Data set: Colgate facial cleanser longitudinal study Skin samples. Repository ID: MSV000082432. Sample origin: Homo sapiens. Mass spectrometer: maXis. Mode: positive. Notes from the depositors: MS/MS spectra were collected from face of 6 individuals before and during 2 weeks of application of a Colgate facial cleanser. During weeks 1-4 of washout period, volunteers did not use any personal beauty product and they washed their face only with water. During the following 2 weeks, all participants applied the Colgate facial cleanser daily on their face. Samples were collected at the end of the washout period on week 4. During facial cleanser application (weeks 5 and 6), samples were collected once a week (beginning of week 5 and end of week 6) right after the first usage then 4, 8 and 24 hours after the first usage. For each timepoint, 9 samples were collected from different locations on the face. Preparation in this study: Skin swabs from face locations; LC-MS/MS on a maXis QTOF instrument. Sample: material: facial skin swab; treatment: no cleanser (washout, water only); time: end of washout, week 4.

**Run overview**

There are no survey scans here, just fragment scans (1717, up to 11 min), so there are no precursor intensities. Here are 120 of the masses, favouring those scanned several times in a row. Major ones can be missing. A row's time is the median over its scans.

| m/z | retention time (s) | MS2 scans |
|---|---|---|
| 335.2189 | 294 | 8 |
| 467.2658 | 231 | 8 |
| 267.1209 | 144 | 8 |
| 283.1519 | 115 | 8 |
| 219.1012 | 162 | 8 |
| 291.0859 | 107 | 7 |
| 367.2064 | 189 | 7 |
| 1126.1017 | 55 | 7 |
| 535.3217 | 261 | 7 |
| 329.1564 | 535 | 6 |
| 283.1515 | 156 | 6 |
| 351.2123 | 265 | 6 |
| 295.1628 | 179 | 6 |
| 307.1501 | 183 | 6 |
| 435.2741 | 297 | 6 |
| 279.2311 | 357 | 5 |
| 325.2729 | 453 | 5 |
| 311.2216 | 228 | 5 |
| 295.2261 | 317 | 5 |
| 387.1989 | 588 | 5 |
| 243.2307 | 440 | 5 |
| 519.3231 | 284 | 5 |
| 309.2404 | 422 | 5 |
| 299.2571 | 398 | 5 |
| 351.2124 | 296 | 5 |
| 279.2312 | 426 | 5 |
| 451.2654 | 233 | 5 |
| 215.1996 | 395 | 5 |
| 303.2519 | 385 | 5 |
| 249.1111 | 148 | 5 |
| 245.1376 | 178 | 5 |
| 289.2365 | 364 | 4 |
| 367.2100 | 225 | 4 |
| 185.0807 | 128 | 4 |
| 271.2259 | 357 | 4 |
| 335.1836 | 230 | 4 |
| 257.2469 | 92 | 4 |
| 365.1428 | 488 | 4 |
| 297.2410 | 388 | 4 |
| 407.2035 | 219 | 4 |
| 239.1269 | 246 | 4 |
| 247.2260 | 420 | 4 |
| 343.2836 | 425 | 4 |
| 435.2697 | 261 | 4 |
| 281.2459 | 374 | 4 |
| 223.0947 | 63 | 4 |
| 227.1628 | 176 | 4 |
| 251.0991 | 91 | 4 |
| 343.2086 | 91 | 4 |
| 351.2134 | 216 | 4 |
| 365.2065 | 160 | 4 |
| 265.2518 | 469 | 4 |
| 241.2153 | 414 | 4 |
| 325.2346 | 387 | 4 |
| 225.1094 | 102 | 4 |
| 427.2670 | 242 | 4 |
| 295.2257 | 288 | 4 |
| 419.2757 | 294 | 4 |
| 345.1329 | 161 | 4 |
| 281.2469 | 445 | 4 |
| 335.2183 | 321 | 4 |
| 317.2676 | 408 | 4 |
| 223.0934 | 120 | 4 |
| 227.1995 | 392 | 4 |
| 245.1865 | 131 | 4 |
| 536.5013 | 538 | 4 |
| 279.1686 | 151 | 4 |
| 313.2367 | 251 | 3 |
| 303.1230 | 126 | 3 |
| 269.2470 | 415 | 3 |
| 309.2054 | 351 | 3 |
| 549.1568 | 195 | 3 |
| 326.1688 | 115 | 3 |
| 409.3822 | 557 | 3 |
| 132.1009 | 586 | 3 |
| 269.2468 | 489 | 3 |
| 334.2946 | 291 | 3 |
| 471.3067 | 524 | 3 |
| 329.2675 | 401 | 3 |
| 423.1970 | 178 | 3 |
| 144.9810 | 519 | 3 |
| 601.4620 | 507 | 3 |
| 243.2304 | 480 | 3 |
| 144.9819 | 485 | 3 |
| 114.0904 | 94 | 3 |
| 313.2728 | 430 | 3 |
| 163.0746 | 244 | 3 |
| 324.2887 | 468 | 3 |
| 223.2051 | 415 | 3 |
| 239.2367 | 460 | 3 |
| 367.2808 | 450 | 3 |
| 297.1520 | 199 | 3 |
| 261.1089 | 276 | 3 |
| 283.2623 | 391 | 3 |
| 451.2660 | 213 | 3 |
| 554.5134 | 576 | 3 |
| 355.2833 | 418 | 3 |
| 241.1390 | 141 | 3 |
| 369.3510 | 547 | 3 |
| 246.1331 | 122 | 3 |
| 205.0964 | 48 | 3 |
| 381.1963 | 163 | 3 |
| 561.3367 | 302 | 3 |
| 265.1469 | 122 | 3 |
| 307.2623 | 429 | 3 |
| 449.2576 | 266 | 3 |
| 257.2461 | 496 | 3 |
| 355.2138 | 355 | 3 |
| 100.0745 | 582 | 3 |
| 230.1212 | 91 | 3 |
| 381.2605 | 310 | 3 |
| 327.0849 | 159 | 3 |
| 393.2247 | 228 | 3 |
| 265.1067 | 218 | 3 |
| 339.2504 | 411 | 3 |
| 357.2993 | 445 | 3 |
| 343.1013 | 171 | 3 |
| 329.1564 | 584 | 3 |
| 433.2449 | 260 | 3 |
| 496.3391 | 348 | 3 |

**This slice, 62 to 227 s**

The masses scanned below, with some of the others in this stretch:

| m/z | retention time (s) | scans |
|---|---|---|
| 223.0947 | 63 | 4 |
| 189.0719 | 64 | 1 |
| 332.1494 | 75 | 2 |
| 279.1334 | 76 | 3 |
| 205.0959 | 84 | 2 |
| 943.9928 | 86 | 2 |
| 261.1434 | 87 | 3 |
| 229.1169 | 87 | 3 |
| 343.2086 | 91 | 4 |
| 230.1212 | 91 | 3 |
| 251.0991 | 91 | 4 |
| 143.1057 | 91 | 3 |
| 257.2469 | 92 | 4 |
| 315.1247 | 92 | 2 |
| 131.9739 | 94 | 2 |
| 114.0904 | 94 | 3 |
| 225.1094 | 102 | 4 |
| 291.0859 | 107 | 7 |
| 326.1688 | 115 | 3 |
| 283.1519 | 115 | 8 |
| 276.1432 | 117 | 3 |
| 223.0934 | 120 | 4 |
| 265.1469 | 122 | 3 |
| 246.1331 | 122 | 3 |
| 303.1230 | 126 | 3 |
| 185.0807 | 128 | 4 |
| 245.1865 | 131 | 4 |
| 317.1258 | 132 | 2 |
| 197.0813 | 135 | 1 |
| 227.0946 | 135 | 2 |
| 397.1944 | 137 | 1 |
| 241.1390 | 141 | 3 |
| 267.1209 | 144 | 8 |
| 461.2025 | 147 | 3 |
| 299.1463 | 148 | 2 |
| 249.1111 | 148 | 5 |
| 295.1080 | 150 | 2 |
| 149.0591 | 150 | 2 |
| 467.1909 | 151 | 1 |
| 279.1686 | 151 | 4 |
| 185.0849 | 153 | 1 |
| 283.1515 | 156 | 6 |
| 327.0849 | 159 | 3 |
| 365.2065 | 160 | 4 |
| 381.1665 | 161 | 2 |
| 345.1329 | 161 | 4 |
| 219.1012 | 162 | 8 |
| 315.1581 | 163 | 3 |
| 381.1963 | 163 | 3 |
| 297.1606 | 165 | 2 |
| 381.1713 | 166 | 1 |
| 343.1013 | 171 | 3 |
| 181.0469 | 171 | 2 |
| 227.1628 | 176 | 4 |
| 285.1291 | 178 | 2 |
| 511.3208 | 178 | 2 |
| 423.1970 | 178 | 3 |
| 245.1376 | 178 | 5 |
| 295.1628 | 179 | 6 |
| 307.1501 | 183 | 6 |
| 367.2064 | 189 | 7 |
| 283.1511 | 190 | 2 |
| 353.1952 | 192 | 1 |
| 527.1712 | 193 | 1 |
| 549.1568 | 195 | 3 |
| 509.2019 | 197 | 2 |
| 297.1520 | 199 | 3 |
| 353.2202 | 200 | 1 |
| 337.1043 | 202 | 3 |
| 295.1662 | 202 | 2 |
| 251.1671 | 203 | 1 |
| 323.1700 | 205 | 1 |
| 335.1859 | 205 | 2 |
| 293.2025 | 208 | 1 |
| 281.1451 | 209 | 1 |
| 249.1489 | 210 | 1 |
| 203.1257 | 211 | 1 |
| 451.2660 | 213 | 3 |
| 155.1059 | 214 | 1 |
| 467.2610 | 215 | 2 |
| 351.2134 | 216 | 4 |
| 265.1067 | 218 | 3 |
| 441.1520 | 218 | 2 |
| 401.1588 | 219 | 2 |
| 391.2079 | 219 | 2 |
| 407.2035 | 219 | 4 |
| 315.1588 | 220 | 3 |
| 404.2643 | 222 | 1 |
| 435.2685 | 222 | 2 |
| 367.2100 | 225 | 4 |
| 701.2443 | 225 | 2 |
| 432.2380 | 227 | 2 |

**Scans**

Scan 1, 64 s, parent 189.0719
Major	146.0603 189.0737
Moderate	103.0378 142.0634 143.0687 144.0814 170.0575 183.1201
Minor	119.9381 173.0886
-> Not annotated.

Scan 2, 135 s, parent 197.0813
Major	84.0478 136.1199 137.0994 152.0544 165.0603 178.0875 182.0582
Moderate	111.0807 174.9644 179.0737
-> Neutral losses: C3H2O3 to 111.0807. Fragments with one fitting formula: 111.0807 C7H11O+.

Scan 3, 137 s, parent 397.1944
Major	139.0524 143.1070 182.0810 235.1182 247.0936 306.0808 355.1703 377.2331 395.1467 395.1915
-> Fragments with one fitting formula: 143.1070 C8H15O2+.

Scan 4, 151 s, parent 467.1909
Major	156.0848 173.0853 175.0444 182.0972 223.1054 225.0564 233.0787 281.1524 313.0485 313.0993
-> Ion formula probably C21H32NaO10+. This ion alone may not settle the call.

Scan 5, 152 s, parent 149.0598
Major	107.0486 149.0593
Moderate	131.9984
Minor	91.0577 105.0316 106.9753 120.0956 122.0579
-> Ion C9H9O2+, likely [M+H]+ of C9H8O2; structure open. (p = 0.95).
Structure candidates, most likely first:
- 3-(2-hydroxyphenyl)propanoate, O=C(O)CCc1ccccc1O as [M+H-H2O]+: 18%
- 5-methyl-2-methylidene-1,3-benzodioxole, C=C1Oc2ccc(C)cc2O1 as [M+H]+: 4%
- 2-methylidene-6H-cyclohepta[d][1,3]dioxole, C=C1OC2=C(C=CCC=C2)O1 as [M+H]+: 4%
- other: 74%

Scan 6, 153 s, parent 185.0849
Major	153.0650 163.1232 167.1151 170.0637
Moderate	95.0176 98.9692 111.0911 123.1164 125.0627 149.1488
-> Neutral losses: C2H4O2 to 125.0627. Fragments with one fitting formula: 123.1164 C9H15+, 111.0911 C6H11N2+.

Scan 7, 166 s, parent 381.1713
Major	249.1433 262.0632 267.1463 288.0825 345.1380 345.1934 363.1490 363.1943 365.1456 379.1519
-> Neutral losses: HCl to 345.1934.

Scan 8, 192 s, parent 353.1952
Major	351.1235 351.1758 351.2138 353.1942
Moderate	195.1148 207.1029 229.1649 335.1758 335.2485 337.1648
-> Ion formula probably C19H29O6+. This ion alone may not settle the call. Some main peaks are unassigned, so the spectrum may be mixed.

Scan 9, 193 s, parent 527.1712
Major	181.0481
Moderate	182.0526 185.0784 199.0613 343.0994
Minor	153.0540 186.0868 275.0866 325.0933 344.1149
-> Tentatively COc1cc(C(=O)OCC2OC(Oc3cc(OC)c(OC)c(OC)c3)C(O)C(O)C2O)cc(OC)c1O or a related isomer (C24H30O13, [M+H]+). (p = 0.53). Class: Tannins.
Structure candidates for C24H30O13 [M+H]+, most likely first:
- COc1cc(C(=O)OCC2OC(Oc3cc(OC)c(OC)c(OC)c3)C(O)C(O)C2O)cc(OC)c1O: 12%
- COc1cc(OC)c(OC2OC(COC(=O)c3cc(OC)c(O)c(OC)c3)C(O)C(O)C2O)c(OC)c1 (in silico): 4%
- other: 84%

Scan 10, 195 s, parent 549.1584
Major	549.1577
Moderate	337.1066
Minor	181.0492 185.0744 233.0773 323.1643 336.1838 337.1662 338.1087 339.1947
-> Elutes with scan 9, and the two masses fit one molecule, C24H30O13, as [M+H]+ there and [M+Na]+ here. So this ion is probably C24H30NaO13+.

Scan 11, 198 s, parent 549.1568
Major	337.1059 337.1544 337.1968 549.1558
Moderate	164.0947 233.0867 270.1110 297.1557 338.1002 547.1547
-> Comes out with scan 9, and together they fit one molecule, C24H30O13, as [M+H]+ there and [M+Na]+ here. The ion is then C24H30NaO13+.

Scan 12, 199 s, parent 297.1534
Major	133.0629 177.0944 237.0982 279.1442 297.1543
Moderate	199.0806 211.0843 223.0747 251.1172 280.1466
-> No confident match or formula.

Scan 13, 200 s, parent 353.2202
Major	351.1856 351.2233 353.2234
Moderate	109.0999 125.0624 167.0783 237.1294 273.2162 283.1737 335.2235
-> Unassigned.

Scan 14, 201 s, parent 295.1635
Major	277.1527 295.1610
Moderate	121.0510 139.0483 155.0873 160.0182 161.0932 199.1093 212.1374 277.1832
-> Neutral losses: H2O to 277.1527.

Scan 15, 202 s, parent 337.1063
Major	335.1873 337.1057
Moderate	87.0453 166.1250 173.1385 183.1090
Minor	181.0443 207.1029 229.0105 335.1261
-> Ion formula probably C18H18NaO5+. This ion alone may not settle the call.

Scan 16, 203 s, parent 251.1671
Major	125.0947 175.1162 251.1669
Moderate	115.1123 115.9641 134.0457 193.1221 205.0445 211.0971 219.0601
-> Assigned ions: 125.0947 C8H13O+, 115.1123 C7H15O+. Ion formula probably C12H27O3S+.

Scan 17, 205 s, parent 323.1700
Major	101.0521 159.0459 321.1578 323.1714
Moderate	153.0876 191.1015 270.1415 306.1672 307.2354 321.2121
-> No confident match or formula.

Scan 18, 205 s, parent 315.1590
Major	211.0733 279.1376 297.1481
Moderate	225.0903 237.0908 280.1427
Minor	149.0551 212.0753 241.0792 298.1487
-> Assigned ions: 297.1481 C19H21O3+, 279.1376 C19H19O2+, 237.0908 C16H13O2+, 211.0733 C14H11O2+. Tentatively Oc1ccc2cc1Oc1ccc(cc1)CCC(O)CC(O)CC2 or a related isomer (C19H22O4, [M+H]+). (p = 0.51).
Structure candidates for C19H22O4 [M+H]+, most likely first:
- Oc1ccc2cc1Oc1ccc(cc1)CCC(O)CC(O)CC2: 27%
- Oc1ccc2cc1Oc1ccc(cc1)CCCCC(O)C(O)C2 (in silico): 4%
- Oc1ccc2cc1Oc1ccc(cc1)C(O)CCCC(O)CC2: 4%
- Oc1ccc2cc1Oc1ccc(cc1)C(O)CC(O)CCCC2: 3%
- other: 62%

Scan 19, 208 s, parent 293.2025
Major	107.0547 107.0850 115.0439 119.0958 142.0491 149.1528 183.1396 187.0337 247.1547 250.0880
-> Fragments with one fitting formula: 107.0850 C8H11+.

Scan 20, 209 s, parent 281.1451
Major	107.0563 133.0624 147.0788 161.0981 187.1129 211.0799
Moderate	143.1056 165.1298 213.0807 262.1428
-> Neutral losses: C5H8 to 213.0807.

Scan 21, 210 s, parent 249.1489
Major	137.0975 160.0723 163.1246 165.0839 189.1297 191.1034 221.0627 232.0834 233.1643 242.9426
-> Ion formula probably C15H21O3+. This scan alone may not settle the call.

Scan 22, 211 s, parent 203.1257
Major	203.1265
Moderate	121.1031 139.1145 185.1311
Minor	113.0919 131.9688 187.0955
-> Composition C10H19O4+; not identified further. This scan alone may not settle the call.

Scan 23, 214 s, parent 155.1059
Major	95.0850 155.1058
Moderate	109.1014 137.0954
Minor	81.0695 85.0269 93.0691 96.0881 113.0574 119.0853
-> Composition C9H15O2+; not identified further. (p = 1.00) Class: Lactones.

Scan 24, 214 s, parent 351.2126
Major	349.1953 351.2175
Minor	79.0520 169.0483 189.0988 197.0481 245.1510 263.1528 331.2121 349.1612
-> No annotation.

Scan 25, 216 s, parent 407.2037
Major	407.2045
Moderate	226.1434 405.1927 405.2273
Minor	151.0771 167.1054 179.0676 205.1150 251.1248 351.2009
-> Ion formula probably C22H31O7+. This scan alone may not settle the call.

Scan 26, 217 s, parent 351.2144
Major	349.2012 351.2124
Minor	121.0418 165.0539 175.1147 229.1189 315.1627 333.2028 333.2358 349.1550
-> Ion formula probably C20H31O5+. This scan alone may not settle the call.

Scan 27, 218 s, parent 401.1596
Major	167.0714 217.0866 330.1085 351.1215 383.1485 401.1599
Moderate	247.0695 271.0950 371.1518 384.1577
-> Ion formula probably C22H25O7+. (p = 0.87). Class: Furanoid lignans.
Structure candidates, most likely first:
- syringaresinol, COc1cc(C2OCC3C(c4cc(OC)c(O)c(OC)c4)OCC23)cc(OC)c1O as [M+H-H2O]+: 25%
- Furaquinocin G, COC1=C(C)C(=O)c2c(cc(O)c3c2OC(C)C3(C)C2CC=C(C)C(O)O2)C1=O as [M+H]+: 4%
- other: 71%

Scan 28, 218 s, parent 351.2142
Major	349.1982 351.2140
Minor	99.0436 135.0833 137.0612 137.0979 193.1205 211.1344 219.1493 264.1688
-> Composition C20H31O5+; not identified further. This scan alone may not settle the call.

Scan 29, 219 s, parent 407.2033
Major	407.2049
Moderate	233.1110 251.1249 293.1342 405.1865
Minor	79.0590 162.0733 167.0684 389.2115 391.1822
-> Ion formula probably C22H31O7+. This scan alone may not settle the call.

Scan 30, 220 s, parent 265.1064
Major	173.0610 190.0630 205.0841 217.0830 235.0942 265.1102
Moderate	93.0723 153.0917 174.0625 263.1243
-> Ion formula probably C14H17O5+.

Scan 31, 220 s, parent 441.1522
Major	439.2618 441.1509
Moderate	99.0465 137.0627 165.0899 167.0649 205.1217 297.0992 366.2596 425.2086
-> Ion formula probably C22H26NaO8+. This scan alone may not settle the call.

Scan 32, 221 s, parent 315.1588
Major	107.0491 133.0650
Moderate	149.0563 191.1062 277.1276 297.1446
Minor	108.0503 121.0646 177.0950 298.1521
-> Ion C19H23O4+, likely [M+H]+ of C19H22O4; structure open. This scan alone may not settle the call. (p = 0.79)

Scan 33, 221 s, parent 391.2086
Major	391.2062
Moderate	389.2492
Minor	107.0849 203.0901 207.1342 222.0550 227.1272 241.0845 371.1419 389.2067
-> Ion formula probably C20H32NaO6+. This scan alone may not settle the call.

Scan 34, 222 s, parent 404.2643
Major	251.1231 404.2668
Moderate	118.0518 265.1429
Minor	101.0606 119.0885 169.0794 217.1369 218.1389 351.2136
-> Fragments with one fitting formula: 101.0606 C5H9O2+.

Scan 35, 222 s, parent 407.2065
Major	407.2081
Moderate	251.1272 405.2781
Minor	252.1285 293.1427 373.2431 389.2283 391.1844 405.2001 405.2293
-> Ion formula probably C22H31O7+. This scan alone may not settle the call.

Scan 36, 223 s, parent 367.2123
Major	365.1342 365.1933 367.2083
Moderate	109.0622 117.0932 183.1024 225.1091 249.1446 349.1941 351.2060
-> Ion formula probably C20H31O6+. This scan alone may not settle the call.

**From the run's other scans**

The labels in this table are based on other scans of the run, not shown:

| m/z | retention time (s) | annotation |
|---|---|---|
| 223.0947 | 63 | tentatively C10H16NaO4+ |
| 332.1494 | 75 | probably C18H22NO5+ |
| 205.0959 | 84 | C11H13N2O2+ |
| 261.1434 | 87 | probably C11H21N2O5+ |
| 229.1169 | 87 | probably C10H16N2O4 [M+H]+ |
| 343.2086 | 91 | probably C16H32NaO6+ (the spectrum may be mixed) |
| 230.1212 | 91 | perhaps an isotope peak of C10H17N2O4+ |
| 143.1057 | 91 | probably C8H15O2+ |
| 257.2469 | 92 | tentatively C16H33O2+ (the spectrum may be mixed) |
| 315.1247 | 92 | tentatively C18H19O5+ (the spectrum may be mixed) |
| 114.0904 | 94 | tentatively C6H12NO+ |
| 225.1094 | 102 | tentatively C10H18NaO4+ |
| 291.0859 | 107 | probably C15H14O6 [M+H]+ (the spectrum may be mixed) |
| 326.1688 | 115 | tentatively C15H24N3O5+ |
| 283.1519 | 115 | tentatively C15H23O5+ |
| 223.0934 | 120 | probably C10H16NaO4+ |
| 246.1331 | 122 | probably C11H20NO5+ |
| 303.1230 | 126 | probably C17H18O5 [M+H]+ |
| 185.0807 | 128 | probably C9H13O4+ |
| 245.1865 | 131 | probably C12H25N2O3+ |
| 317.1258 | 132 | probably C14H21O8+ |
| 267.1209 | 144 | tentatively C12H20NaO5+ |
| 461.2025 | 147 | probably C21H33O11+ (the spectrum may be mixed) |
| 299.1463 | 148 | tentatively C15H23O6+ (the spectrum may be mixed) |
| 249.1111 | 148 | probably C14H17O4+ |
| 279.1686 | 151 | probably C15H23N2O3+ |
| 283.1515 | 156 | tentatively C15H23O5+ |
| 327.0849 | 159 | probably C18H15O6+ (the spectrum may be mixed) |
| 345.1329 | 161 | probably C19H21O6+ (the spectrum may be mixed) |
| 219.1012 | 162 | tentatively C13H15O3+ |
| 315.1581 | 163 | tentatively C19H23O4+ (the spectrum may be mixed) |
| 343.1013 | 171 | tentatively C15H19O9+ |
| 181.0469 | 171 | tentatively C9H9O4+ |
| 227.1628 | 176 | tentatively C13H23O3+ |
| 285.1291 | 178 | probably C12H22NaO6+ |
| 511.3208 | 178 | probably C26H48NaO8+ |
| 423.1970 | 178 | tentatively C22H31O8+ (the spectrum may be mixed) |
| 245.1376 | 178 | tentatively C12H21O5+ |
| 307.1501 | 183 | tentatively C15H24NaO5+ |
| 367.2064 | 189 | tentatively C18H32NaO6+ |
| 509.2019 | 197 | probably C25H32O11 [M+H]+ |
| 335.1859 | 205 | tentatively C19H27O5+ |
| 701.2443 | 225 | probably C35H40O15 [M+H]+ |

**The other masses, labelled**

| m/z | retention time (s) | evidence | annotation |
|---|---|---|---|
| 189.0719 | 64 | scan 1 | unassigned |
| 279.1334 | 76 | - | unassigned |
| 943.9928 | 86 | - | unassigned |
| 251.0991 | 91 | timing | probably [M+Na]+ of the molecule that gives 229.1169 (C10H16N2O4) |
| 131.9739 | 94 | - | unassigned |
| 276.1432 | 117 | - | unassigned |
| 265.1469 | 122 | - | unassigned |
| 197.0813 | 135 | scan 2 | unassigned |
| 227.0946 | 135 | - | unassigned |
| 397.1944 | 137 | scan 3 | unassigned |
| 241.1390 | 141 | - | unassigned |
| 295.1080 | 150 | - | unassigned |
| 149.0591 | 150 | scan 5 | probably C9H8O2 [M+H]+ |
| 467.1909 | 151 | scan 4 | tentatively C21H32NaO10+ |
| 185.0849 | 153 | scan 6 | unassigned |
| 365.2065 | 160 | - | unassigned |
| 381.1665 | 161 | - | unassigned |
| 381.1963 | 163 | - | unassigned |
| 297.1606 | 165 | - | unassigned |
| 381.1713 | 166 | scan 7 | unassigned |
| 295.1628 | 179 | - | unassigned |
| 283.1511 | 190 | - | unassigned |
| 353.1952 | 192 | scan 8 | tentatively C19H29O6+ (the spectrum may be mixed) |
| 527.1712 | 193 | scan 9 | tentatively COc1cc(C(=O)OCC2OC(Oc3cc(OC)c(OC)c(OC)c3)C(O)C(O)C2O)cc(OC)c1O or an isomer, C24H30O13 [M+H]+ |
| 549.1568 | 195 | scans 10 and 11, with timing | probably [M+Na]+ of the molecule that gives 527.1712 (C24H30O13) |
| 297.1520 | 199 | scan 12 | unassigned |
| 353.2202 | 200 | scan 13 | unassigned |
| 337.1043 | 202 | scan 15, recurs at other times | tentatively C18H18NaO5+ (perhaps background, or a peak's tail) |
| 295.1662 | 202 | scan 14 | unassigned |
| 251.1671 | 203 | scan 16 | tentatively C12H27O3S+ |
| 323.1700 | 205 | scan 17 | unassigned |
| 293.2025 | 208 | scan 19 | unassigned |
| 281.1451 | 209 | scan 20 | unassigned |
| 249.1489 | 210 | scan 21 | tentatively C15H21O3+ |
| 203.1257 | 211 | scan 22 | probably C10H19O4+ |
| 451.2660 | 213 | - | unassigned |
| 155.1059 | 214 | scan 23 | C9H15O2+ |
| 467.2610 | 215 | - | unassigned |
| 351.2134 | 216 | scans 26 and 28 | tentatively C20H31O5+ |
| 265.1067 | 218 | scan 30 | tentatively C14H17O5+ |
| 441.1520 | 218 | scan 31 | tentatively C22H26NaO8+ |
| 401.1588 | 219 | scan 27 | tentatively C22H25O7+ |
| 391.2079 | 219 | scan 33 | tentatively C20H32NaO6+ |
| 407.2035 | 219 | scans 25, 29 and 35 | tentatively C22H31O7+ |
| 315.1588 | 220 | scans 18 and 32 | tentatively Oc1ccc2cc1Oc1ccc(cc1)CCC(O)CC(O)CC2 or an isomer, C19H22O4 [M+H]+ |
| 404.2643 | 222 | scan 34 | unassigned |
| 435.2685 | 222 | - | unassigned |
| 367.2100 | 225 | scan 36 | tentatively C20H31O6+ |
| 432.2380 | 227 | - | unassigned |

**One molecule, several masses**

- At 87 s, 2 masses probably come from one molecule, C10H16N2O4: 229.1169 [M+H]+ and 251.0991 [M+Na]+.
- At 193 s, 2 masses probably come from one molecule, tentatively COc1cc(C(=O)OCC2OC(Oc3cc(OC)c(OC)c(OC)c3)C(O)C(O)C2O)cc(OC)c1O or an isomer (C24H30O13): 527.1712 [M+H]+ and 549.1568 [M+Na]+.